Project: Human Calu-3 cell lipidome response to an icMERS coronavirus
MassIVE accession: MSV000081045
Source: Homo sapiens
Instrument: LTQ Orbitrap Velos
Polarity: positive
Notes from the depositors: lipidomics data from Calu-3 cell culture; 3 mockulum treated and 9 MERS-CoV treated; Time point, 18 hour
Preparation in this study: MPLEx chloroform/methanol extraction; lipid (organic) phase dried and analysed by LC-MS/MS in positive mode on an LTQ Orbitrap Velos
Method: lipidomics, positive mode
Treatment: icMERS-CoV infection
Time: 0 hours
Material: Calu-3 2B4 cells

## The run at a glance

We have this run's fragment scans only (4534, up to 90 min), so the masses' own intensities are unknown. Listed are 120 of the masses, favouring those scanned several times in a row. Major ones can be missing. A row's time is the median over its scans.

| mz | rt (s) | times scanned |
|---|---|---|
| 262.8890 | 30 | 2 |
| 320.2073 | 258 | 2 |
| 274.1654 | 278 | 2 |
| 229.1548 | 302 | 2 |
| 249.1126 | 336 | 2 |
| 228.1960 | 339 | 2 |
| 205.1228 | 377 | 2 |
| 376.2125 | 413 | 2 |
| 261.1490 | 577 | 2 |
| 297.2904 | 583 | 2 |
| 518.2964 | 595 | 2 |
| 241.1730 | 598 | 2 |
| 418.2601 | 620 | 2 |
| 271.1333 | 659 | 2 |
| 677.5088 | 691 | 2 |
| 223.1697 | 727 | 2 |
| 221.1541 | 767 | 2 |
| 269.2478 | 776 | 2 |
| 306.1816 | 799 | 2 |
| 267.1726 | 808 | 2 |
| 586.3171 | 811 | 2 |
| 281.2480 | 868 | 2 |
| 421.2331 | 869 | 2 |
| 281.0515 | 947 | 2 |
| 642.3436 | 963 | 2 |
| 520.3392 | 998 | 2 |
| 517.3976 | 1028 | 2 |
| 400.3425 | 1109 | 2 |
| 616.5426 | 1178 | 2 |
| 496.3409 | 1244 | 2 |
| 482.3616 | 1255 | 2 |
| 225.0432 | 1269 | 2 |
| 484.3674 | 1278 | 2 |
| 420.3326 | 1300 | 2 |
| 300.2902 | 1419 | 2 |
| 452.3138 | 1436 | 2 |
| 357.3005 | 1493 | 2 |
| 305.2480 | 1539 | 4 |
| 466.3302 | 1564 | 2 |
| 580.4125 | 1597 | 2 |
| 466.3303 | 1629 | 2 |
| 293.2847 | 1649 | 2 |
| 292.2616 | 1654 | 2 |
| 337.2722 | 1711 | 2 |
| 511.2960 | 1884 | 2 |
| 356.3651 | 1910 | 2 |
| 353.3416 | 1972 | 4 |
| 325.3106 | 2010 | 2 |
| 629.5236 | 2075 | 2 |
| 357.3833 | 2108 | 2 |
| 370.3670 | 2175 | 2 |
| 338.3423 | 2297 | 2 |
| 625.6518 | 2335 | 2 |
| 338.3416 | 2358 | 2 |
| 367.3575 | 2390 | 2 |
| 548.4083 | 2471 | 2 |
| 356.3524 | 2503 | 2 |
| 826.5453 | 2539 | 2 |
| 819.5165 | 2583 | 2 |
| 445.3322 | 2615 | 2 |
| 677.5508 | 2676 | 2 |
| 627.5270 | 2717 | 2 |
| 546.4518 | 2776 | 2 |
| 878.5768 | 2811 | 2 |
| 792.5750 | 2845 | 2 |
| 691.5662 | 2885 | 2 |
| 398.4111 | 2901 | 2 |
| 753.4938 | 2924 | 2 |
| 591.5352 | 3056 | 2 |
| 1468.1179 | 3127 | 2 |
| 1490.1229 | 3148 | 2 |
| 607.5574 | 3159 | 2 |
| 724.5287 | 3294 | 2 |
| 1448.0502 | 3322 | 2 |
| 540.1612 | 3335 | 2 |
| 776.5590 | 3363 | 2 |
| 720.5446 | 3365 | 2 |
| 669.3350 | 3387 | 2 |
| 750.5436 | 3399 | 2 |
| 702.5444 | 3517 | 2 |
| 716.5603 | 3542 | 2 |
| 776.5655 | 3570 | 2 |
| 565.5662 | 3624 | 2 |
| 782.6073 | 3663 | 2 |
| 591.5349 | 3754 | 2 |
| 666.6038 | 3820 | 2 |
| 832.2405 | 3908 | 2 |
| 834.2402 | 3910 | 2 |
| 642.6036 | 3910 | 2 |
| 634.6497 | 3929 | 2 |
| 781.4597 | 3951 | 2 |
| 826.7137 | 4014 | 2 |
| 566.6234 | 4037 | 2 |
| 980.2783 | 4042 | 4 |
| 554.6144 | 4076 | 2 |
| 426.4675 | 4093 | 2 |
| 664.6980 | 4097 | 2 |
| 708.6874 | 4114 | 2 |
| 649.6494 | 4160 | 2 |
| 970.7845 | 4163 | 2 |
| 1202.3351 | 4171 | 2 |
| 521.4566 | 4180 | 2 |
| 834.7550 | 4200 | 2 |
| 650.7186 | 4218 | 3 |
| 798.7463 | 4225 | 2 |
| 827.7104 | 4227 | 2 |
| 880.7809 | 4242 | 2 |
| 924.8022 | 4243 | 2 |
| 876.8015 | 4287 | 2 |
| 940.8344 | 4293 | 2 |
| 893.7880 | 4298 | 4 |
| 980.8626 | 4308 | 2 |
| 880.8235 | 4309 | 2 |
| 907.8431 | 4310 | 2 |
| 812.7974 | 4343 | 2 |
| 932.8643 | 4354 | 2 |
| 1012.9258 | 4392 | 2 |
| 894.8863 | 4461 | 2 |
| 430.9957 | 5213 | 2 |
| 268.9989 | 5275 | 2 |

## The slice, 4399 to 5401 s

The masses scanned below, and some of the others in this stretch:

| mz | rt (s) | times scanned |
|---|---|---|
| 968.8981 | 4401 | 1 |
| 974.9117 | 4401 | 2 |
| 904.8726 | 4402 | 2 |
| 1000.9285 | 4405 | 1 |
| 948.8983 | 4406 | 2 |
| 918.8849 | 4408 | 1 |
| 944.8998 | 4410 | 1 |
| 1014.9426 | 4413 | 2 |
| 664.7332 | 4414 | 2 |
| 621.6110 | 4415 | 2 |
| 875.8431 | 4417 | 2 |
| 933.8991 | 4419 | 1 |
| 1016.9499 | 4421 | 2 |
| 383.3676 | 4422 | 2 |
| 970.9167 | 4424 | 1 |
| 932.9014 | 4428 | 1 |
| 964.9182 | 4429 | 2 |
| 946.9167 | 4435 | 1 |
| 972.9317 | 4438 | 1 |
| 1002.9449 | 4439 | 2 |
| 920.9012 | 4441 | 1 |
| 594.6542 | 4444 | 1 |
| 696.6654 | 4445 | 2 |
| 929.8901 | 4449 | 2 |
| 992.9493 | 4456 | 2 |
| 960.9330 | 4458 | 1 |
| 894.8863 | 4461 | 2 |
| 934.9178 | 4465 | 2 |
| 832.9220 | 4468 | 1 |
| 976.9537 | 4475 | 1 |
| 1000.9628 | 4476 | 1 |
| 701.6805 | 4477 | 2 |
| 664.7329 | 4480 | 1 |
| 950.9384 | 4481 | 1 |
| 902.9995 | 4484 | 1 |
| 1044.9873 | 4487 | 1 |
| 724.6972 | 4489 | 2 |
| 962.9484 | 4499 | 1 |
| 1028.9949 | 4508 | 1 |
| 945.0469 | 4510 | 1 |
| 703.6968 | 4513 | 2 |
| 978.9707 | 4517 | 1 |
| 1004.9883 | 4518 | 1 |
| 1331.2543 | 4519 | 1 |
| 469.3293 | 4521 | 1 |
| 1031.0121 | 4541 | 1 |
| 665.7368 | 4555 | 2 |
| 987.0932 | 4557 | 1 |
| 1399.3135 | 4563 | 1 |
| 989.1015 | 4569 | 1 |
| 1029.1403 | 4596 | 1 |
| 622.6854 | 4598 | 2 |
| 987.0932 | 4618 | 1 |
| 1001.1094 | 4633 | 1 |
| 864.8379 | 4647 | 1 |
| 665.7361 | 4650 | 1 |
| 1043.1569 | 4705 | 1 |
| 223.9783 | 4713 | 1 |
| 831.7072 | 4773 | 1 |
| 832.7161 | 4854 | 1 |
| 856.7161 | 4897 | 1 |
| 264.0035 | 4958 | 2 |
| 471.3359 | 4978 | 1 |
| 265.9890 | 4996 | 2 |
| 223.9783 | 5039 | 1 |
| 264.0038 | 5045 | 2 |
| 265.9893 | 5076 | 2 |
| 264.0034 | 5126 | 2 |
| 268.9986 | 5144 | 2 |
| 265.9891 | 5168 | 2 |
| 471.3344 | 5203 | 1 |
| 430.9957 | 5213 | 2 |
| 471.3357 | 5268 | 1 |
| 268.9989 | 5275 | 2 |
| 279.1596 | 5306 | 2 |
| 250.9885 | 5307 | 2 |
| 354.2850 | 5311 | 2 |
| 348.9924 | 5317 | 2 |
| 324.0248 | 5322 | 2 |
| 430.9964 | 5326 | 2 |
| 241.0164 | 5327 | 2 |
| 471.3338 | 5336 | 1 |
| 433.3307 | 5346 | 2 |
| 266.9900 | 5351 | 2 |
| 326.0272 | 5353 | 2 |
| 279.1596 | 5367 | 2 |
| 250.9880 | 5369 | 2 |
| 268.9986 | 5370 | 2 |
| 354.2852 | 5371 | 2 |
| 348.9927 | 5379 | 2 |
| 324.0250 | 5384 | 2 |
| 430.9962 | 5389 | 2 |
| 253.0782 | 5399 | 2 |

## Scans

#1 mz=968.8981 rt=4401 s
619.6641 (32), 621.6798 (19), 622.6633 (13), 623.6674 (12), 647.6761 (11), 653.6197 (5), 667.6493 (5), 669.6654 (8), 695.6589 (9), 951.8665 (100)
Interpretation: Tentative composition C63H118NO5+. This scan alone may not settle the call.

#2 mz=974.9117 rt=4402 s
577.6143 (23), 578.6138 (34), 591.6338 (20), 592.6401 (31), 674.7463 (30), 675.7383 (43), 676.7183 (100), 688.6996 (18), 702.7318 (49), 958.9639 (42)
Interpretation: Tentative composition C62H120NO6+.

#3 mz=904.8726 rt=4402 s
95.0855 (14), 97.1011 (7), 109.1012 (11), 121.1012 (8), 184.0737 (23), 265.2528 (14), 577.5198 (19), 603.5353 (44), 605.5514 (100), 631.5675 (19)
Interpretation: Tentative composition C58H114NO5+. This scan alone may not settle the call.

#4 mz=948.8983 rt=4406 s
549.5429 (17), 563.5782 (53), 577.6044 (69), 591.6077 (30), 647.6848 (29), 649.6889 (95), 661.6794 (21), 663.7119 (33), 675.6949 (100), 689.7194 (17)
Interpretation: Fragments: 649.6889 C44H89O2+, 591.6077 C40H79O2+, 563.5782 C38H75O2+. Composition C60H118NO6+; not identified further.

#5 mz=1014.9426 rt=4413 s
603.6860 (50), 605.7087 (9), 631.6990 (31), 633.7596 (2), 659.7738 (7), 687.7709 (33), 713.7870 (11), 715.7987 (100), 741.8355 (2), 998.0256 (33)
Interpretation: Tentative composition C65H124NO6+. This scan alone may not settle the call.

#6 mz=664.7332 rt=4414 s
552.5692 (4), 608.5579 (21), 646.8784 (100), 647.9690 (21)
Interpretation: Likely inorganic or metal-containing ion.

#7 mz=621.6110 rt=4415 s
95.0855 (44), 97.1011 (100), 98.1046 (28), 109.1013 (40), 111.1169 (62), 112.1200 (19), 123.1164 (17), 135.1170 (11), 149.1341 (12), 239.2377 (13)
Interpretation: Small ions: 123.1164 C9H15+, 111.1169 C8H15+, 109.1013 C8H13+, 97.1011 C7H13+, 95.0855 C7H11+. Formula candidates: C43H77N2+ 0.10.

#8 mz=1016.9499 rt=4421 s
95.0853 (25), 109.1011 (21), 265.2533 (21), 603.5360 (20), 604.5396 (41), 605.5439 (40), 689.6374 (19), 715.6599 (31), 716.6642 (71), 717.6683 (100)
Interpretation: Tentative composition C65H124NO6+. The selected precursor is its M+2 isotope peak.

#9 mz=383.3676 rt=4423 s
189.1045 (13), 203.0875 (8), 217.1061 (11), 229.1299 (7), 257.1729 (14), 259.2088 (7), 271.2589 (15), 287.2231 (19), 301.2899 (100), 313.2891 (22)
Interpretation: Tentative composition C28H47+.

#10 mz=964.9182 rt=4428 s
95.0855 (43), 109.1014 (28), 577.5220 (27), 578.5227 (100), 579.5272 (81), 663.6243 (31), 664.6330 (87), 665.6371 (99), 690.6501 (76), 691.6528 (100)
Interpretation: Small ions: 109.1014 C8H13+, 95.0855 C7H11+.

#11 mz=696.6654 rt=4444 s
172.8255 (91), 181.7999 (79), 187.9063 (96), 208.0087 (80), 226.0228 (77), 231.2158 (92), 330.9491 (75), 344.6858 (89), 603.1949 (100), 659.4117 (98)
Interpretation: Tentative composition C47H86NO2+. This scan alone may not settle the call.

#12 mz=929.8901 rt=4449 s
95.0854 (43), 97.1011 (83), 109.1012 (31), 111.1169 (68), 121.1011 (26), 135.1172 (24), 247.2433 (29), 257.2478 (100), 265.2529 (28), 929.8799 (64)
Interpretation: Ion C61H117O5+, likely [M+H]+ of C61H116O5; structure open.

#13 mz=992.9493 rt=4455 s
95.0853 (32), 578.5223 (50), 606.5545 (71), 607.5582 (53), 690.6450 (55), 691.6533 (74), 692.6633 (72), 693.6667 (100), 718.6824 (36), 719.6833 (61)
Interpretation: Tentative composition C63H124NO6+. The selected precursor is its M+2 isotope peak.

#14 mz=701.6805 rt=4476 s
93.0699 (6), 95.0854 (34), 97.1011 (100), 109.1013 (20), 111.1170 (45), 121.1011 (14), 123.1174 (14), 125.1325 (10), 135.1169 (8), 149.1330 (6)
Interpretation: Small ions: 121.1011 C9H13+, 111.1170 C8H15+, 109.1013 C8H13+, 97.1011 C7H13+, 95.0854 C7H11+. Formula candidates: C47H89O3+ 0.85. Top candidate: [M+H]+ of C47H88O3.

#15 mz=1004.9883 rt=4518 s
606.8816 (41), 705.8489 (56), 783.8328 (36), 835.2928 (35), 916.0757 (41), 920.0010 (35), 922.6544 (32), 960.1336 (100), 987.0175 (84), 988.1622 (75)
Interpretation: Tentative composition C65H128NO5+. The selected precursor is its M+2 isotope peak.

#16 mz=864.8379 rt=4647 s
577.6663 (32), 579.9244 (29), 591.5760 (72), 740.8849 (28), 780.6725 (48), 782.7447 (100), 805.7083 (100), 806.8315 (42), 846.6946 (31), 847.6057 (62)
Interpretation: Tentative composition C55H110NO5+.

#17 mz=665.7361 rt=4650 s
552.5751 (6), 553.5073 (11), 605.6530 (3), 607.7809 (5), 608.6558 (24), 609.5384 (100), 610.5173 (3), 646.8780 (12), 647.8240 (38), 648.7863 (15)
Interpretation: Likely inorganic or metal-containing ion.

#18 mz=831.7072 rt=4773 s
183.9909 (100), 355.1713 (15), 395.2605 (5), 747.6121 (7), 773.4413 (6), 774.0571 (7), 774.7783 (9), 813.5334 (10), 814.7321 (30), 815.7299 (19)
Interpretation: Tentative composition C48H97NO7P+. The selected precursor is its M+1 isotope peak.

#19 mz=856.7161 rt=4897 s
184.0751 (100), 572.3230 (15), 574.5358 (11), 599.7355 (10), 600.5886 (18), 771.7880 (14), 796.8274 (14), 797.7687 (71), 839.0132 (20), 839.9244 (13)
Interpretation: ether phosphatidylcholine; PC O-42:2; C50H98NO7P; [M+H]+.

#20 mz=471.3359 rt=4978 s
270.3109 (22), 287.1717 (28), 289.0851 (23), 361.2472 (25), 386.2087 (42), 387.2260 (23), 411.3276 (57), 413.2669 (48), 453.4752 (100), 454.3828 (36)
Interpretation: Unknown.

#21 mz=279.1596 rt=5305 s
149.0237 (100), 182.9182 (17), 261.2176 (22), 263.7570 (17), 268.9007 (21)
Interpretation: Ion C16H23O4+, likely [M+H]+ of C16H22O4; structure open. Class: Benzene and substituted derivatives.
Chance of each structure for C16H22O4 [M+H]+: 26% Octyl hydrogen phthalate, CCCCCCCCOC(=O)c1ccccc1C(=O)O; 5% Diisobutyl phthalate, CC(C)COC(=O)c1ccccc1C(=O)OCC(C)C; 4% Dibutyl phthalate, CCCCOC(=O)c1ccccc1C(=O)OCCCC; 65% something else

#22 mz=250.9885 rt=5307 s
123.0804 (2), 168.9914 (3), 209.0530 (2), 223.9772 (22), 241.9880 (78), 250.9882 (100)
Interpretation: Likely inorganic or metal-containing ion.

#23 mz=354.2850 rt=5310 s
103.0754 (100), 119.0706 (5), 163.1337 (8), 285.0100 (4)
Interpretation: Tentative composition C17H40NO6+. Class: Organooxygen compounds.
Chance of each structure for C17H36O6 [M+NH4]+: 47% CCCCOCCOCCOCOCCOCCOCCCC; 53% something else

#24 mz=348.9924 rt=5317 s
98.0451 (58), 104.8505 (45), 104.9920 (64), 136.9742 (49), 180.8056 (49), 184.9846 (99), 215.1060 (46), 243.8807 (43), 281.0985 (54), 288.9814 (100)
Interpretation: Likely inorganic or metal-containing ion.

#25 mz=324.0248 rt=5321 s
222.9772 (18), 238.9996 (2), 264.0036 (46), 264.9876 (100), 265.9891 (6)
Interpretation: Mass differences fit C2H4O2 to 264.0036. Formula candidates: C11H12NNaO7P+ 0.50.

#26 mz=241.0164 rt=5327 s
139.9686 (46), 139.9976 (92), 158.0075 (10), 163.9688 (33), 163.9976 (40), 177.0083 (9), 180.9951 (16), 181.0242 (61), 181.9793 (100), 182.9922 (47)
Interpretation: Probably not a sample metabolite as such: calcium adduct ion, CaC4H13N2O5S+.

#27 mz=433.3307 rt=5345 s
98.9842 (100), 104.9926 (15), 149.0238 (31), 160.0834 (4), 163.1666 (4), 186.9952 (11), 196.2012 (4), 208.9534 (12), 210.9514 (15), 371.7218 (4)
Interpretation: Tentative composition C27H45O4+. This scan alone may not settle the call. Much of the strong signal is not assigned to this ion.

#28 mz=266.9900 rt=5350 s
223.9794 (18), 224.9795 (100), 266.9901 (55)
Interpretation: Likely inorganic or metal-containing ion.

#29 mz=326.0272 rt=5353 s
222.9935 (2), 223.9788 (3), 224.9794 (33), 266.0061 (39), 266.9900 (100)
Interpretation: Mass differences fit C2H4O2 to 266.0061. Formula candidates: C14H7F3NO5+ 0.35.

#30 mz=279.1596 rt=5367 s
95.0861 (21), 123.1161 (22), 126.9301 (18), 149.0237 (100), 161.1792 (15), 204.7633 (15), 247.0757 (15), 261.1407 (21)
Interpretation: Ion C16H23O4+, likely [M+H]+ of C16H22O4; structure open. Class: Benzene and substituted derivatives. This scan alone may not settle the call.

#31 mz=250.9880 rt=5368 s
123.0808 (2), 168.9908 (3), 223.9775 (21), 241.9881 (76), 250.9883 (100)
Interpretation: Likely inorganic or metal-containing ion.

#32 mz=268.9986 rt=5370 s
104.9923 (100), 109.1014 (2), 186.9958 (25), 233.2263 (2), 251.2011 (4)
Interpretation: Probably not a sample metabolite as such: salt cluster ion, C6H9O6Na4+.

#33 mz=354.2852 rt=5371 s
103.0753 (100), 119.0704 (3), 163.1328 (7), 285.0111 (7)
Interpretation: Assigned product ions: 163.1328 C8H19O3+, 103.0753 C5H11O2+. Tentative composition C17H40NO6+. Class: Organooxygen compounds.
Chance of each structure for C17H36O6 [M+NH4]+: 47% CCCCOCCOCCOCOCCOCCOCCCC; 53% something else

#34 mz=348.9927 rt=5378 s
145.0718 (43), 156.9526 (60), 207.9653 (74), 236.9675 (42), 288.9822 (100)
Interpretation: Likely inorganic or metal-containing ion.

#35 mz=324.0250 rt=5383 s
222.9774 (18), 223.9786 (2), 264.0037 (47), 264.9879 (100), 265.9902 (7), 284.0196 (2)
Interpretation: Mass differences fit C2H4O2 to 264.0037. Formula candidates: C8H16KNO8P+ 0.58. Top candidate: [M+K]+ of C8H16NO8P.

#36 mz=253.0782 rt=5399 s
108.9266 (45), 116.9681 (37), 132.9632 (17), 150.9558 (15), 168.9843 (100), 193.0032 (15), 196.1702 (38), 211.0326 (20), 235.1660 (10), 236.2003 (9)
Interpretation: Mass differences fit C3H6 to 211.0326.

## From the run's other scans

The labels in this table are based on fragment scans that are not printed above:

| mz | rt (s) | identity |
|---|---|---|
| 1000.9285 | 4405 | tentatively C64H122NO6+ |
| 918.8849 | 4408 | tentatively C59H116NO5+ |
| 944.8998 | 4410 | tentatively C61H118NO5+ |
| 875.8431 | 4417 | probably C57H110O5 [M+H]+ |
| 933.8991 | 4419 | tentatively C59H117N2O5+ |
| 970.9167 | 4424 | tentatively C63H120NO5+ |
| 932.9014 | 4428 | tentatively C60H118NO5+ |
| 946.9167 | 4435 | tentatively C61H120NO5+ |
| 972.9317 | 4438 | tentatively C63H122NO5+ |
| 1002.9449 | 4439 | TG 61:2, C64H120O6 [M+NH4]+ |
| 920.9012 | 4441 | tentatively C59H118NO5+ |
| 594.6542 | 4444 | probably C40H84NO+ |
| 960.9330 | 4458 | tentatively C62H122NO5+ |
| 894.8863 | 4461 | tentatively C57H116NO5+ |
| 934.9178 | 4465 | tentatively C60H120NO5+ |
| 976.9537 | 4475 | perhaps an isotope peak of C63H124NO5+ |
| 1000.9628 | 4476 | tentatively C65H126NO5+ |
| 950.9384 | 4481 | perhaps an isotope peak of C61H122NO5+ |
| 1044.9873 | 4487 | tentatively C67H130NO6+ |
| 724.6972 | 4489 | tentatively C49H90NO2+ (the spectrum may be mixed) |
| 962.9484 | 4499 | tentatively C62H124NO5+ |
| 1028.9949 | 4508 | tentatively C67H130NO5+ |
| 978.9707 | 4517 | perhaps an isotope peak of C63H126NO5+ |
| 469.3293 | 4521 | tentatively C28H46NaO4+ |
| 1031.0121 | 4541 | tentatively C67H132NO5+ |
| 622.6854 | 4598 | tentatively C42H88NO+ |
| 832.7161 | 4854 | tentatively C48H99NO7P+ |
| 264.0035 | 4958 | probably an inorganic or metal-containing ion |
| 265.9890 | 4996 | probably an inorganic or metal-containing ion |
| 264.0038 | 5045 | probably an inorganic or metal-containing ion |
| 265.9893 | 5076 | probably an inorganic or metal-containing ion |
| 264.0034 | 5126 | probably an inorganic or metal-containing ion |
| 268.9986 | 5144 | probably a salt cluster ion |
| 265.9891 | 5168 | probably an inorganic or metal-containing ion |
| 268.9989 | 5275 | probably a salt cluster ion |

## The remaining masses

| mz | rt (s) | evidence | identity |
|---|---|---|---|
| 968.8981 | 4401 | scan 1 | tentatively C63H118NO5+ |
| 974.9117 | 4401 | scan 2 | tentatively C62H120NO6+ |
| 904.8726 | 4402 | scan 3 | tentatively C58H114NO5+ |
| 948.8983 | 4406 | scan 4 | probably C60H118NO6+ |
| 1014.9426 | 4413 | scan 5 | tentatively C65H124NO6+ |
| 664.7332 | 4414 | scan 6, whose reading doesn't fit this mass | unknown |
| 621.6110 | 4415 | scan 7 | unknown |
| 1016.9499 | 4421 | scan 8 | perhaps an isotope peak of C65H124NO6+ |
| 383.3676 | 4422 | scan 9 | tentatively C28H47+ |
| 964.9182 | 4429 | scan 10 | unknown |
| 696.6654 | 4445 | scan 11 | tentatively C47H86NO2+ |
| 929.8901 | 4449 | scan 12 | probably C61H116O5 [M+H]+ |
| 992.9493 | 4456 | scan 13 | perhaps an isotope peak of C63H124NO6+ |
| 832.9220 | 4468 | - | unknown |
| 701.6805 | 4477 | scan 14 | unknown |
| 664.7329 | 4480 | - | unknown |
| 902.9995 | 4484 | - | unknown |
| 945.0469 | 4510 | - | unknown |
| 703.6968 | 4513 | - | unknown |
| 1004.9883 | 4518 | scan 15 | perhaps an isotope peak of C65H128NO5+ |
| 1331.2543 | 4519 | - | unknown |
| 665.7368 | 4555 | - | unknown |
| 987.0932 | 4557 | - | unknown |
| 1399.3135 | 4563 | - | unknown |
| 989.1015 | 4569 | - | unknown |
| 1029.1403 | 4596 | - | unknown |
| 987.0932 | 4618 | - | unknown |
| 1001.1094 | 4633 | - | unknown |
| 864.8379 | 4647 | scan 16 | tentatively C55H110NO5+ |
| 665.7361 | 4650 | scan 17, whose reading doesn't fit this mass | unknown |
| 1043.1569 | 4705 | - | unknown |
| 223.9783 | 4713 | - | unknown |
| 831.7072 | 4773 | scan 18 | perhaps an isotope peak of C48H97NO7P+ |
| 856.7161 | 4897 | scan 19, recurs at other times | PC O-42:2, C50H98NO7P [M+H]+ (perhaps background, or a peak's tail) |
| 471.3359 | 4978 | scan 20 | unknown |
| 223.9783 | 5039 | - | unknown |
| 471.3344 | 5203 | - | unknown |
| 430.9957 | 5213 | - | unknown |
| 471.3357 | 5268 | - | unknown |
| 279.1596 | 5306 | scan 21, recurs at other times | probably C16H22O4 [M+H]+ (perhaps background, or a peak's tail) |
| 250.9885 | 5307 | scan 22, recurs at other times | probably an inorganic or metal-containing ion (perhaps background, or a peak's tail) |
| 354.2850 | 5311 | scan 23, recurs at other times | tentatively C17H40NO6+ (perhaps background, or a peak's tail) |
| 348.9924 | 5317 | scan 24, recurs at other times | probably an inorganic or metal-containing ion (perhaps background, or a peak's tail) |
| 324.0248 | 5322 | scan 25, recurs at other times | unknown (perhaps background, or a peak's tail) |
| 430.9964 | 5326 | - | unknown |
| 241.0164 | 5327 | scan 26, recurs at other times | probably a calcium adduct ion (perhaps background, or a peak's tail) |
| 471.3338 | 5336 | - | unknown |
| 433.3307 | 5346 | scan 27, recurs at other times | tentatively C27H45O4+ (the spectrum may be mixed) (perhaps background, or a peak's tail) |
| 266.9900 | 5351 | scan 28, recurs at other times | probably an inorganic or metal-containing ion (perhaps background, or a peak's tail) |
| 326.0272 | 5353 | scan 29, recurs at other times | unknown (perhaps background, or a peak's tail) |
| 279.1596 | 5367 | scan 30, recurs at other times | probably C16H22O4 [M+H]+ (perhaps background, or a peak's tail) |
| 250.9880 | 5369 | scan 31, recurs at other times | probably an inorganic or metal-containing ion (perhaps background, or a peak's tail) |
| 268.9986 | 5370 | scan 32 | probably a salt cluster ion |
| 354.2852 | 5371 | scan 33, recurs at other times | tentatively C17H40NO6+ (perhaps background, or a peak's tail) |
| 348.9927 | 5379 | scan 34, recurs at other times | probably an inorganic or metal-containing ion (perhaps background, or a peak's tail) |
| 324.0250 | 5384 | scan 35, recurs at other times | unknown (perhaps background, or a peak's tail) |
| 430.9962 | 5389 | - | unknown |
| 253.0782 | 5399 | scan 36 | unknown |